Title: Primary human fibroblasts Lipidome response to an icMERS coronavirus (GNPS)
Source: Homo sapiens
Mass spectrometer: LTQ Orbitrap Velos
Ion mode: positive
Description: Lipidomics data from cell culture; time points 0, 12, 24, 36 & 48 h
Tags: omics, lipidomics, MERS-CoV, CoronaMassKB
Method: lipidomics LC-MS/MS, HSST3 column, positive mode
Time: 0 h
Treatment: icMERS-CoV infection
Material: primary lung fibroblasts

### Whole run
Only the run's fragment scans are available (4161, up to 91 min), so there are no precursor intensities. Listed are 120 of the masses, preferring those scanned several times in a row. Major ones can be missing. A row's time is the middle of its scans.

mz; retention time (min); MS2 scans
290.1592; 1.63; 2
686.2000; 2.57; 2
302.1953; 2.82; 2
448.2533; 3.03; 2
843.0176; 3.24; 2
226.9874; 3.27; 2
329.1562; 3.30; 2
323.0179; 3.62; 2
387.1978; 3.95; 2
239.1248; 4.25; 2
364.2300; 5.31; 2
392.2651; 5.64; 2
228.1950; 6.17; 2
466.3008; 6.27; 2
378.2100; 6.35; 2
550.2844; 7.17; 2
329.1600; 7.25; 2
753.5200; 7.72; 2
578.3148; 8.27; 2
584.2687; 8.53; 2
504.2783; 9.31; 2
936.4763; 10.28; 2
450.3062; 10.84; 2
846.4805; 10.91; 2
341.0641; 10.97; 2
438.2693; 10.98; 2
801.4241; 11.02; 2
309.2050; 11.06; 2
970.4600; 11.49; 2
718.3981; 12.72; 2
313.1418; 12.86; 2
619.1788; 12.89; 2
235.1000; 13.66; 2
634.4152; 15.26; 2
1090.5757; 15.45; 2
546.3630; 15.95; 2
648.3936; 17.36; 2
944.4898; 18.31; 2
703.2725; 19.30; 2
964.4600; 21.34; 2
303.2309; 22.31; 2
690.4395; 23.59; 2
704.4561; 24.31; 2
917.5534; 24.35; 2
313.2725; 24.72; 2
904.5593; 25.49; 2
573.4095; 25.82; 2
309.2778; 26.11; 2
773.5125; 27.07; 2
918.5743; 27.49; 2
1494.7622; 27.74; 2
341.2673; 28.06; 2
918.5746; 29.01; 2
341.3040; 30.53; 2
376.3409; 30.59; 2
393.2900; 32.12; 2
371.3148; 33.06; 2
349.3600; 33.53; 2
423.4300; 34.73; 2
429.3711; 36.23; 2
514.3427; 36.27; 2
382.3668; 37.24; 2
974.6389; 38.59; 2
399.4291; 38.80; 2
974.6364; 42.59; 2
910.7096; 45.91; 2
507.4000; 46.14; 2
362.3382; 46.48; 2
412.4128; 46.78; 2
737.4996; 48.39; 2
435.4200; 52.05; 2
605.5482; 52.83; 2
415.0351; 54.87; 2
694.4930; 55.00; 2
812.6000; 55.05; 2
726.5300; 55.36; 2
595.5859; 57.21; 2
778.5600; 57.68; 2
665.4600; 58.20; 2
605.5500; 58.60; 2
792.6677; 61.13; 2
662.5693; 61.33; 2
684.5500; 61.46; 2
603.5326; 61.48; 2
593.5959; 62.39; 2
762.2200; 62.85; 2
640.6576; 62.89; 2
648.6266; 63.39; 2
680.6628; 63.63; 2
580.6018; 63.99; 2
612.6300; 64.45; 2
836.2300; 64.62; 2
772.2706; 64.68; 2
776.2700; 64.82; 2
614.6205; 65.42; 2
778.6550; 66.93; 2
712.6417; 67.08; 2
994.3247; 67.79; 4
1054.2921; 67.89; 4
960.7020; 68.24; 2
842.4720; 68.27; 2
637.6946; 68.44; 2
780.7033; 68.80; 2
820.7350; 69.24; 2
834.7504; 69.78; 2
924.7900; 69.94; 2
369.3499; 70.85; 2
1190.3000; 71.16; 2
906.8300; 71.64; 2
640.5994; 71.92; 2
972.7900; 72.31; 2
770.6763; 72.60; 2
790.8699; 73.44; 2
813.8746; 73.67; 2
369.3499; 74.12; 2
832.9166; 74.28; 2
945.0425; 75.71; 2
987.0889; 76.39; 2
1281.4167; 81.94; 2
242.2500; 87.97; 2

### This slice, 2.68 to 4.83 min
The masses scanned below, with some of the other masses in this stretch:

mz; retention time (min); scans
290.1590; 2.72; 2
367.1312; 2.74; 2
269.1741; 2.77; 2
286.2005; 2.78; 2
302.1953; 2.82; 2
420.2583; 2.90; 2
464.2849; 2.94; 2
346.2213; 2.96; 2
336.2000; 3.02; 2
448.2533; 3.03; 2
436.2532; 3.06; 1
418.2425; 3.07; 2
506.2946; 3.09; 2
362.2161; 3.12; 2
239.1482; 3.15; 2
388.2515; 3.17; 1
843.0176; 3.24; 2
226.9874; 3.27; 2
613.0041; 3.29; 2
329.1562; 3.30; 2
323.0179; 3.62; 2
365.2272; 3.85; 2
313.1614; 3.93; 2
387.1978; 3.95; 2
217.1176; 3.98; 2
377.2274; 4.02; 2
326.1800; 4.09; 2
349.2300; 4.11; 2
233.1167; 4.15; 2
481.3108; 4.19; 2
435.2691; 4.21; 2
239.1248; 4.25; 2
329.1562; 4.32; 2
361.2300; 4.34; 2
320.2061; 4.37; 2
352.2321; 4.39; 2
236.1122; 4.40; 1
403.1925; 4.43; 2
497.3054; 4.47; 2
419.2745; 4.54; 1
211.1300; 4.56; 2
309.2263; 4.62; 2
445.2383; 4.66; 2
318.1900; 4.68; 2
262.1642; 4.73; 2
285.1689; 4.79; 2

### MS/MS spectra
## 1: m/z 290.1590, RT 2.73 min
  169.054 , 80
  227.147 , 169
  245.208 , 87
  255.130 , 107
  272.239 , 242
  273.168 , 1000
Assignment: Ion formula C13H24NO6+; adduct and structure open. This scan alone may not settle the call. Some main peaks are unassigned, so the spectrum may be mixed.

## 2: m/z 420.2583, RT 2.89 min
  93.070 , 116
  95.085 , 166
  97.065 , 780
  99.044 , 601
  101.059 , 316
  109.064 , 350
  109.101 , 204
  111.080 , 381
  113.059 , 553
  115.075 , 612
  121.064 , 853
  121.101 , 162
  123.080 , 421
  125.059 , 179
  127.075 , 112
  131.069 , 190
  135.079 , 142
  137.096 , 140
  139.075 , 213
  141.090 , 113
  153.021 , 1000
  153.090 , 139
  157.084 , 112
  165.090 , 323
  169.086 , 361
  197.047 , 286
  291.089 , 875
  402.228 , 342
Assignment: Best ion formula, uncertain: C20H38NO8+.
Peak formulas, by exact mass: 93.070 C7H9+; 95.085 C7H11+; 97.065 C6H9O+; 99.044 C5H7O2+; 101.059 C5H9O2+; 109.064 C7H9O+; 109.101 C8H13+; 111.080 C7H11O+; 113.059 C6H9O2+; 115.075 C6H11O2+; 121.064 C8H9O+; 121.101 C9H13+; 123.080 C8H11O+; 125.059 C7H9O2+; 127.075 C7H11O2+; 131.069 C6H11O3+; 135.079 C9H11O+; 137.096 C9H13O+; 139.075 C8H11O2+; 141.090 C8H13O2+; 153.090 C9H13O2+; 165.090 C10H13O2+; 169.086 C9H13O3+

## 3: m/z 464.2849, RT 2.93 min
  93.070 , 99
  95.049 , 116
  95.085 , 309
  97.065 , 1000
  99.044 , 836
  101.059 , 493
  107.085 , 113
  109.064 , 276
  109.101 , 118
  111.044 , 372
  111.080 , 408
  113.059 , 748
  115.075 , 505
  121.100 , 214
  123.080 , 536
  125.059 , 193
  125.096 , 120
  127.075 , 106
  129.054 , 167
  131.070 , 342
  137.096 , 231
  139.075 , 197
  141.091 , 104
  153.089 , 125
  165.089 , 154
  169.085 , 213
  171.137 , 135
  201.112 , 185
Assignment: Likely formula C22H38O9 ([M+NH4]+, ion C22H42NO9+).
Peak formulas, by exact mass: 93.070 C7H9+; 95.049 C6H7O+; 95.085 C7H11+; 97.065 C6H9O+; 99.044 C5H7O2+; 101.059 C5H9O2+; 107.085 C8H11+; 109.064 C7H9O+; 109.101 C8H13+; 111.044 C6H7O2+; 111.080 C7H11O+; 113.059 C6H9O2+; 115.075 C6H11O2+; 121.100 C9H13+; 123.080 C8H11O+; 125.059 C7H9O2+; 125.096 C8H13O+; 127.075 C7H11O2+; 129.054 C6H9O3+; 131.070 C6H11O3+; 137.096 C9H13O+; 139.075 C8H11O2+; 141.091 C8H13O2+; 169.085 C9H13O3+; 171.137 C10H19O2+; 201.112 C10H17O4+

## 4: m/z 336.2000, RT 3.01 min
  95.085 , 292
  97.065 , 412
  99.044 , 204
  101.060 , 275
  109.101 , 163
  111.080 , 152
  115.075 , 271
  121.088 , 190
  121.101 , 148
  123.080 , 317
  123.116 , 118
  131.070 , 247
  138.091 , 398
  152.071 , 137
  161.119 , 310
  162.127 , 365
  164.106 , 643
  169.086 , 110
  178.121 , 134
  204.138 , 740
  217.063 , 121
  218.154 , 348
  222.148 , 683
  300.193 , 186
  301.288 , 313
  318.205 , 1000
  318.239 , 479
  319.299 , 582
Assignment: Best ion formula, uncertain: C15H30NO7+. This spectrum alone may not be enough to confirm it.
Peak formulas, by exact mass: 95.085 C7H11+; 97.065 C6H9O+; 99.044 C5H7O2+; 101.060 C5H9O2+; 109.101 C8H13+; 111.080 C7H11O+; 115.075 C6H11O2+; 121.101 C9H13+; 123.080 C8H11O+; 123.116 C9H15+; 131.070 C6H11O3+; 152.071 C8H10NO2+; 161.119 C11H15N+•; 162.127 C11H16N+; 164.106 C10H14NO+; 169.086 C9H13O3+; 178.121 C11H16NO+; 204.138 C13H18NO+; 218.154 C14H20NO+; 222.148 C13H20NO2+

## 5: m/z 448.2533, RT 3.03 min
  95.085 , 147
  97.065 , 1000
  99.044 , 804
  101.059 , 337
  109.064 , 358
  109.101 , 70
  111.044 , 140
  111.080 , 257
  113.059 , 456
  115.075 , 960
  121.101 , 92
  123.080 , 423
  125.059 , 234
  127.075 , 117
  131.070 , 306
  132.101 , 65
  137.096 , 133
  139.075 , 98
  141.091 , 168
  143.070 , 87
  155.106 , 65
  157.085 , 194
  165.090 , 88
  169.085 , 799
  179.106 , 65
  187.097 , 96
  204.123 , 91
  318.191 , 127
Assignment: Best ion formula, uncertain: C21H38NO9+.
Peak formulas, by exact mass: 95.085 C7H11+; 97.065 C6H9O+; 99.044 C5H7O2+; 101.059 C5H9O2+; 109.064 C7H9O+; 109.101 C8H13+; 111.044 C6H7O2+; 111.080 C7H11O+; 113.059 C6H9O2+; 115.075 C6H11O2+; 121.101 C9H13+; 123.080 C8H11O+; 125.059 C7H9O2+; 127.075 C7H11O2+; 131.070 C6H11O3+; 137.096 C9H13O+; 139.075 C8H11O2+; 141.091 C8H13O2+; 143.070 C7H11O3+; 155.106 C9H15O2+; 157.085 C8H13O3+; 165.090 C10H13O2+; 169.085 C9H13O3+; 179.106 C11H15O2+; 187.097 C9H15O4+; 204.123 C9H18NO4+; 318.191 C15H28NO6+

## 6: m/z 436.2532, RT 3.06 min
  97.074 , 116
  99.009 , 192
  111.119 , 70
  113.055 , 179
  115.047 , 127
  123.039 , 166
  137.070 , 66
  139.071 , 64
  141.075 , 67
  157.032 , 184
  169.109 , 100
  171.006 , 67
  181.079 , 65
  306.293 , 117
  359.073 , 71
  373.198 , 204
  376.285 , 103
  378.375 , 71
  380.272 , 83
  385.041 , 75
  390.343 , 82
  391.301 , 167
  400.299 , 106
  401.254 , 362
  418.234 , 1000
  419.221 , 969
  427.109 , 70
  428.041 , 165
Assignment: Best ion formula, uncertain: C20H38NO9+. This scan alone may not settle the call. Some main peaks are unassigned, so the spectrum may be mixed.

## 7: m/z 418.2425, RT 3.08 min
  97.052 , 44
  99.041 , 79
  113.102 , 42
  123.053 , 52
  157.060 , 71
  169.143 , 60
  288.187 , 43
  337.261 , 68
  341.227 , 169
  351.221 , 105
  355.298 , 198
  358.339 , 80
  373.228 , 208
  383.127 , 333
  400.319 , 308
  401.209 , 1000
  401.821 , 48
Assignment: Best ion formula, uncertain: C20H36NO8+. This scan alone may not settle the call. Some main peaks are unassigned, so the spectrum may be mixed.

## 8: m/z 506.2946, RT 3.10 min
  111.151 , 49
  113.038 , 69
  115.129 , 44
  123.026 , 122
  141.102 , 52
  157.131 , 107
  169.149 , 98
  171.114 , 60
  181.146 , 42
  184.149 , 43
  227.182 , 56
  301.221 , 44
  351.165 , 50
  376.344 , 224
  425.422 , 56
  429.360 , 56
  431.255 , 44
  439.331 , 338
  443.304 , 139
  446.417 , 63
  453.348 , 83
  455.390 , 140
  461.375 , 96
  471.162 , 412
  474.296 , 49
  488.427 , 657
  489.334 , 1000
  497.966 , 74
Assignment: By mass alone: 141.102 C7H13N2O+, 113.038 C9H5+.

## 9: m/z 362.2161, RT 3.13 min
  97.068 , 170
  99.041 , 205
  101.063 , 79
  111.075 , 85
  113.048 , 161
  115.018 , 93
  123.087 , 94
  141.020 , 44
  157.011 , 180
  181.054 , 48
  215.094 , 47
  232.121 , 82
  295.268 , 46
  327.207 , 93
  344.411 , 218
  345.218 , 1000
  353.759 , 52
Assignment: Ion formula C17H32NO7+; adduct and structure open. This scan alone may not settle the call.

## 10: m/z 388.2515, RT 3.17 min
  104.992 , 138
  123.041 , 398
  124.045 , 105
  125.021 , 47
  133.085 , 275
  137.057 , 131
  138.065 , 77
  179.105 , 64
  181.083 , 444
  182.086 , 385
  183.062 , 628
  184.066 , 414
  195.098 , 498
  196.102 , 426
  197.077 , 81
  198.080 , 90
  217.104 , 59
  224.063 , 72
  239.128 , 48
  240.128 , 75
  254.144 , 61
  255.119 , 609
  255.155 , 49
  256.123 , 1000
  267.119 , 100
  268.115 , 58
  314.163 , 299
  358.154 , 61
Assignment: Best ion formula, uncertain: C16H38NO9+. Some main peaks are unassigned, so the spectrum may be mixed.

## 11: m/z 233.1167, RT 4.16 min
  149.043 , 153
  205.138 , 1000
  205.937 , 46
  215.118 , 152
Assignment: Ion formula C14H17O3+; adduct and structure open. This scan alone may not settle the call. Some main peaks are unassigned, so the spectrum may be mixed.

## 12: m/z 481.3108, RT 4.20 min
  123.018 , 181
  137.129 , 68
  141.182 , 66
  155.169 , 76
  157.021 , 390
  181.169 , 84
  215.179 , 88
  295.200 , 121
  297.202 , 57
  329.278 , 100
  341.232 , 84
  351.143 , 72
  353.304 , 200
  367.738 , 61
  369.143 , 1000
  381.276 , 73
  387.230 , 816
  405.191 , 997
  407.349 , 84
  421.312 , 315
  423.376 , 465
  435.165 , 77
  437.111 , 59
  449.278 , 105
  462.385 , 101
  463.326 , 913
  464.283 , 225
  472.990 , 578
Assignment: Neutral losses: NH3 to 464.283. By mass alone: 123.018 C5H3N2O2+.

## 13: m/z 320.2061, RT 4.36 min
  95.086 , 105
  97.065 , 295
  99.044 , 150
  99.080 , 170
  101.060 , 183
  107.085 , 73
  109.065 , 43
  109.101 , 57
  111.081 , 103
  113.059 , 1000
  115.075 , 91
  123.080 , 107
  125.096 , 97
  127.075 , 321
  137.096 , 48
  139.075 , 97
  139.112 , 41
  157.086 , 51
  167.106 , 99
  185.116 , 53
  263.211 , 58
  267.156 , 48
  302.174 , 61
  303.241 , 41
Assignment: Likely formula C15H26O6 ([M+NH4]+, ion C15H30NO6+).
Chance of each structure for C15H26O6 [M+NH4]+: 0.21 CC1(C)OCC(C2OC(C)(C)OC2C2COC(C)(C)O2)O1; 0.79 something else
Peak formulas, by exact mass: 95.086 C7H11+; 97.065 C6H9O+; 99.044 C5H7O2+; 99.080 C6H11O+; 101.060 C5H9O2+; 107.085 C8H11+; 109.065 C7H9O+; 109.101 C8H13+; 111.081 C7H11O+; 113.059 C6H9O2+; 115.075 C6H11O2+; 123.080 C8H11O+; 125.096 C8H13O+; 127.075 C7H11O2+; 137.096 C9H13O+; 139.075 C8H11O2+; 139.112 C9H15O+; 157.086 C8H13O3+; 167.106 C10H15O2+; 185.116 C10H17O3+

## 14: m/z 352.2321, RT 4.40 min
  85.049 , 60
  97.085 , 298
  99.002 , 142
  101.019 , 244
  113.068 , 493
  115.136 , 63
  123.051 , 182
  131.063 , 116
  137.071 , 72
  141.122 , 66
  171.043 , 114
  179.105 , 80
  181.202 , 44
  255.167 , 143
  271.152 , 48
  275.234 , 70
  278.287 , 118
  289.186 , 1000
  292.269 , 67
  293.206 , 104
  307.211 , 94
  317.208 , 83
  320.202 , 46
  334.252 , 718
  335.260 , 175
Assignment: Ion formula C16H34NO7+; adduct and structure open. This scan alone may not settle the call.

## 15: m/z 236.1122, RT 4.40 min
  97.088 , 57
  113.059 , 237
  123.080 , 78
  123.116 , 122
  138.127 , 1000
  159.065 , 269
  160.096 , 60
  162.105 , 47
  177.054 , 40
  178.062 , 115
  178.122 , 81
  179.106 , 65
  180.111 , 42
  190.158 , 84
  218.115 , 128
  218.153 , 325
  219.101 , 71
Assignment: No annotation.

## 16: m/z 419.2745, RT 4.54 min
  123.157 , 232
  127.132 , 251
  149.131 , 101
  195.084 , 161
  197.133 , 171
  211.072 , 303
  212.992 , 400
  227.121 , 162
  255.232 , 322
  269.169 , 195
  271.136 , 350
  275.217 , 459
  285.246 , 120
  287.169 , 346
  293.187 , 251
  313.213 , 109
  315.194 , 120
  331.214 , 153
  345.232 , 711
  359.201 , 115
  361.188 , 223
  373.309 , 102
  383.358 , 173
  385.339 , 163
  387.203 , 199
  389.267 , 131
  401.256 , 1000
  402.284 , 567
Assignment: By mass alone: 149.131 C11H17+.

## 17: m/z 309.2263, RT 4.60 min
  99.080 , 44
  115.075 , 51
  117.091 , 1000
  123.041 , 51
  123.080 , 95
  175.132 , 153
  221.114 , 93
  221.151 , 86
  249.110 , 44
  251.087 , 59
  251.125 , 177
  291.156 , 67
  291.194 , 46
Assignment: [M+H]+ of C15H32O6; a weak lead is PPG (5), CC(O)COC(C)COC(C)COC(C)COC(C)CO or something close to it. Likely class: Organooxygen compounds.
Chance of each structure for C15H32O6 [M+H]+: 0.14 PPG (5), CC(O)COC(C)COC(C)COC(C)COC(C)CO; 0.11 OCCCOCCCOCCCOCCCOCCCO; 0.04 COC(C)COCC(C)OCCOC(C)COCC(C)O; 0.71 something else
Peak formulas, by exact mass: 99.080 C6H11O+; 115.075 C6H11O2+; 117.091 C6H13O2+; 123.080 C8H11O+; 175.132 C9H19O3+

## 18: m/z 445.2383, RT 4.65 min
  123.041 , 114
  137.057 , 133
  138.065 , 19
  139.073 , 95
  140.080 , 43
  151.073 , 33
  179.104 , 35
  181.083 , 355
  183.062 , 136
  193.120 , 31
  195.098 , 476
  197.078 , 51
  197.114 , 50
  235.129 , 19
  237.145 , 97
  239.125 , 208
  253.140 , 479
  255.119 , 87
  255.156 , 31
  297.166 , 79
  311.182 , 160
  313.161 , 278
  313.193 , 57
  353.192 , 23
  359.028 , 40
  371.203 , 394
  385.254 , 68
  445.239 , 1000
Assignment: Best ion formula, uncertain: C20H38NaO9+.
Peak formulas, by exact mass: 123.041 C5H8NaO2+; 137.057 C6H10NaO2+; 139.073 C6H12NaO2+; 151.073 C7H12NaO2+; 179.104 C9H16NaO2+; 181.083 C8H14NaO3+; 183.062 C7H12NaO4+; 193.120 C10H18NaO2+; 195.098 C9H16NaO3+; 197.078 C8H14NaO4+; 197.114 C9H18NaO3+; 235.129 C12H20NaO3+; 237.145 C12H22NaO3+; 239.125 C11H20NaO4+; 253.140 C12H22NaO4+; 255.119 C11H20NaO5+; 255.156 C12H24NaO4+; 297.166 C14H26NaO5+; 311.182 C15H28NaO5+; 313.161 C14H26NaO6+; 353.192 C17H30NaO6+ (loss of C3H8O3); 445.239 C20H38NaO9+ precursor

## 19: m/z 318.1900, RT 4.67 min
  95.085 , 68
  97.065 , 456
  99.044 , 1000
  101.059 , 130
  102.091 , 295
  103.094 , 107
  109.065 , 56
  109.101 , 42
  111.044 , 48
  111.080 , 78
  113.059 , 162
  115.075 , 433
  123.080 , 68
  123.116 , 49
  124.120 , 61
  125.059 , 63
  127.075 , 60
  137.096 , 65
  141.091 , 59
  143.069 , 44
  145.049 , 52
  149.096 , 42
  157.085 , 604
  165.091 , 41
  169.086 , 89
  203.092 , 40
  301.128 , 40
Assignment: Best ion formula, uncertain: C15H28NO6+.
Peak formulas, by exact mass: 95.085 C7H11+; 97.065 C6H9O+; 99.044 C5H7O2+; 101.059 C5H9O2+; 109.065 C7H9O+; 109.101 C8H13+; 111.044 C6H7O2+; 111.080 C7H11O+; 113.059 C6H9O2+; 115.075 C6H11O2+; 123.080 C8H11O+; 123.116 C9H15+; 125.059 C7H9O2+; 127.075 C7H11O2+; 137.096 C9H13O+; 141.091 C8H13O2+; 143.069 C7H11O3+; 145.049 C6H9O4+; 149.096 C10H13O+; 157.085 C8H13O3+; 165.091 C10H13O2+; 169.086 C9H13O3+

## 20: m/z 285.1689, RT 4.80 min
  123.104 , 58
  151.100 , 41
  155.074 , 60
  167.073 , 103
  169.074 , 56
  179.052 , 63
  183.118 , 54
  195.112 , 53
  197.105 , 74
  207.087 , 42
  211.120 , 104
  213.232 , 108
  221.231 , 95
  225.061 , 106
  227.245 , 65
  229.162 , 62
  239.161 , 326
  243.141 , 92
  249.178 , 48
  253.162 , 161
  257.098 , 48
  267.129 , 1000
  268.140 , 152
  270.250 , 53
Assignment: Best ion formula, uncertain: C15H25O5+. This scan alone may not settle the call. Some main peaks are unassigned, so the spectrum may be mixed.

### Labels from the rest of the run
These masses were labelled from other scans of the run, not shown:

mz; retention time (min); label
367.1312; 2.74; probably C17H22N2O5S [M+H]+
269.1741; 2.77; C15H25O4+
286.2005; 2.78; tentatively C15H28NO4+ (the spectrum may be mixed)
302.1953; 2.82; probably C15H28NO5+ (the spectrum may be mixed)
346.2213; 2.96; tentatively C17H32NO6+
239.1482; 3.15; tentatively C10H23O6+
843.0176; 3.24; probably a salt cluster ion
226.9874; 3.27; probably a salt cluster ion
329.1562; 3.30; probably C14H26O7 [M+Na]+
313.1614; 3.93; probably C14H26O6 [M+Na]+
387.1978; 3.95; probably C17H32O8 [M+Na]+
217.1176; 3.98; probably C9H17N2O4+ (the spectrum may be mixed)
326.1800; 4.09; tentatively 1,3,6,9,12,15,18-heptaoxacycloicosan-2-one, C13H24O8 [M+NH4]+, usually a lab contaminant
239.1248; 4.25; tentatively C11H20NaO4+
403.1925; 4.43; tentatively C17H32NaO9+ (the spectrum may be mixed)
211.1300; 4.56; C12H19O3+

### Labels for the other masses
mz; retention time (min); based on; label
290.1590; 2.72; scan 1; probably C13H24NO6+ (the spectrum may be mixed)
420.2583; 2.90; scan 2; tentatively C20H38NO8+
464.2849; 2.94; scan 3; probably C22H38O9 [M+NH4]+
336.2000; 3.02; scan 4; tentatively C15H30NO7+
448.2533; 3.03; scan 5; tentatively C21H38NO9+
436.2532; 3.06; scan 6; tentatively C20H38NO9+ (the spectrum may be mixed)
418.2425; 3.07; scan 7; tentatively C20H36NO8+ (the spectrum may be mixed)
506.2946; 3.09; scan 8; not assigned
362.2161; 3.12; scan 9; probably C17H32NO7+
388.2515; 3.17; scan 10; tentatively C16H38NO9+ (the spectrum may be mixed)
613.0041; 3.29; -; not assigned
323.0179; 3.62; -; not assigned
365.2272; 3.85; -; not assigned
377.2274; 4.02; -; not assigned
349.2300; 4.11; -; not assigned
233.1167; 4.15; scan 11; probably C14H17O3+ (the spectrum may be mixed)
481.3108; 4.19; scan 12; not assigned
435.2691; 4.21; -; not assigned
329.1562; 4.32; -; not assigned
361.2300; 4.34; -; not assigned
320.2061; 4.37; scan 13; probably C15H26O6 [M+NH4]+
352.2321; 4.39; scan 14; probably C16H34NO7+
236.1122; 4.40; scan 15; not assigned
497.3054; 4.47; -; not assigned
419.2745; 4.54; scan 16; not assigned
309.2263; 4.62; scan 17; tentatively PPG (5) or an isomer, C15H32O6 [M+H]+, usually a lab contaminant
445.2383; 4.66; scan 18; tentatively C20H38NaO9+
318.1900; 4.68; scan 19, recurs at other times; tentatively C15H28NO6+ (perhaps background, or a peak's tail)
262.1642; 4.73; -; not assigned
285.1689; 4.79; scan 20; tentatively C15H25O5+ (the spectrum may be mixed)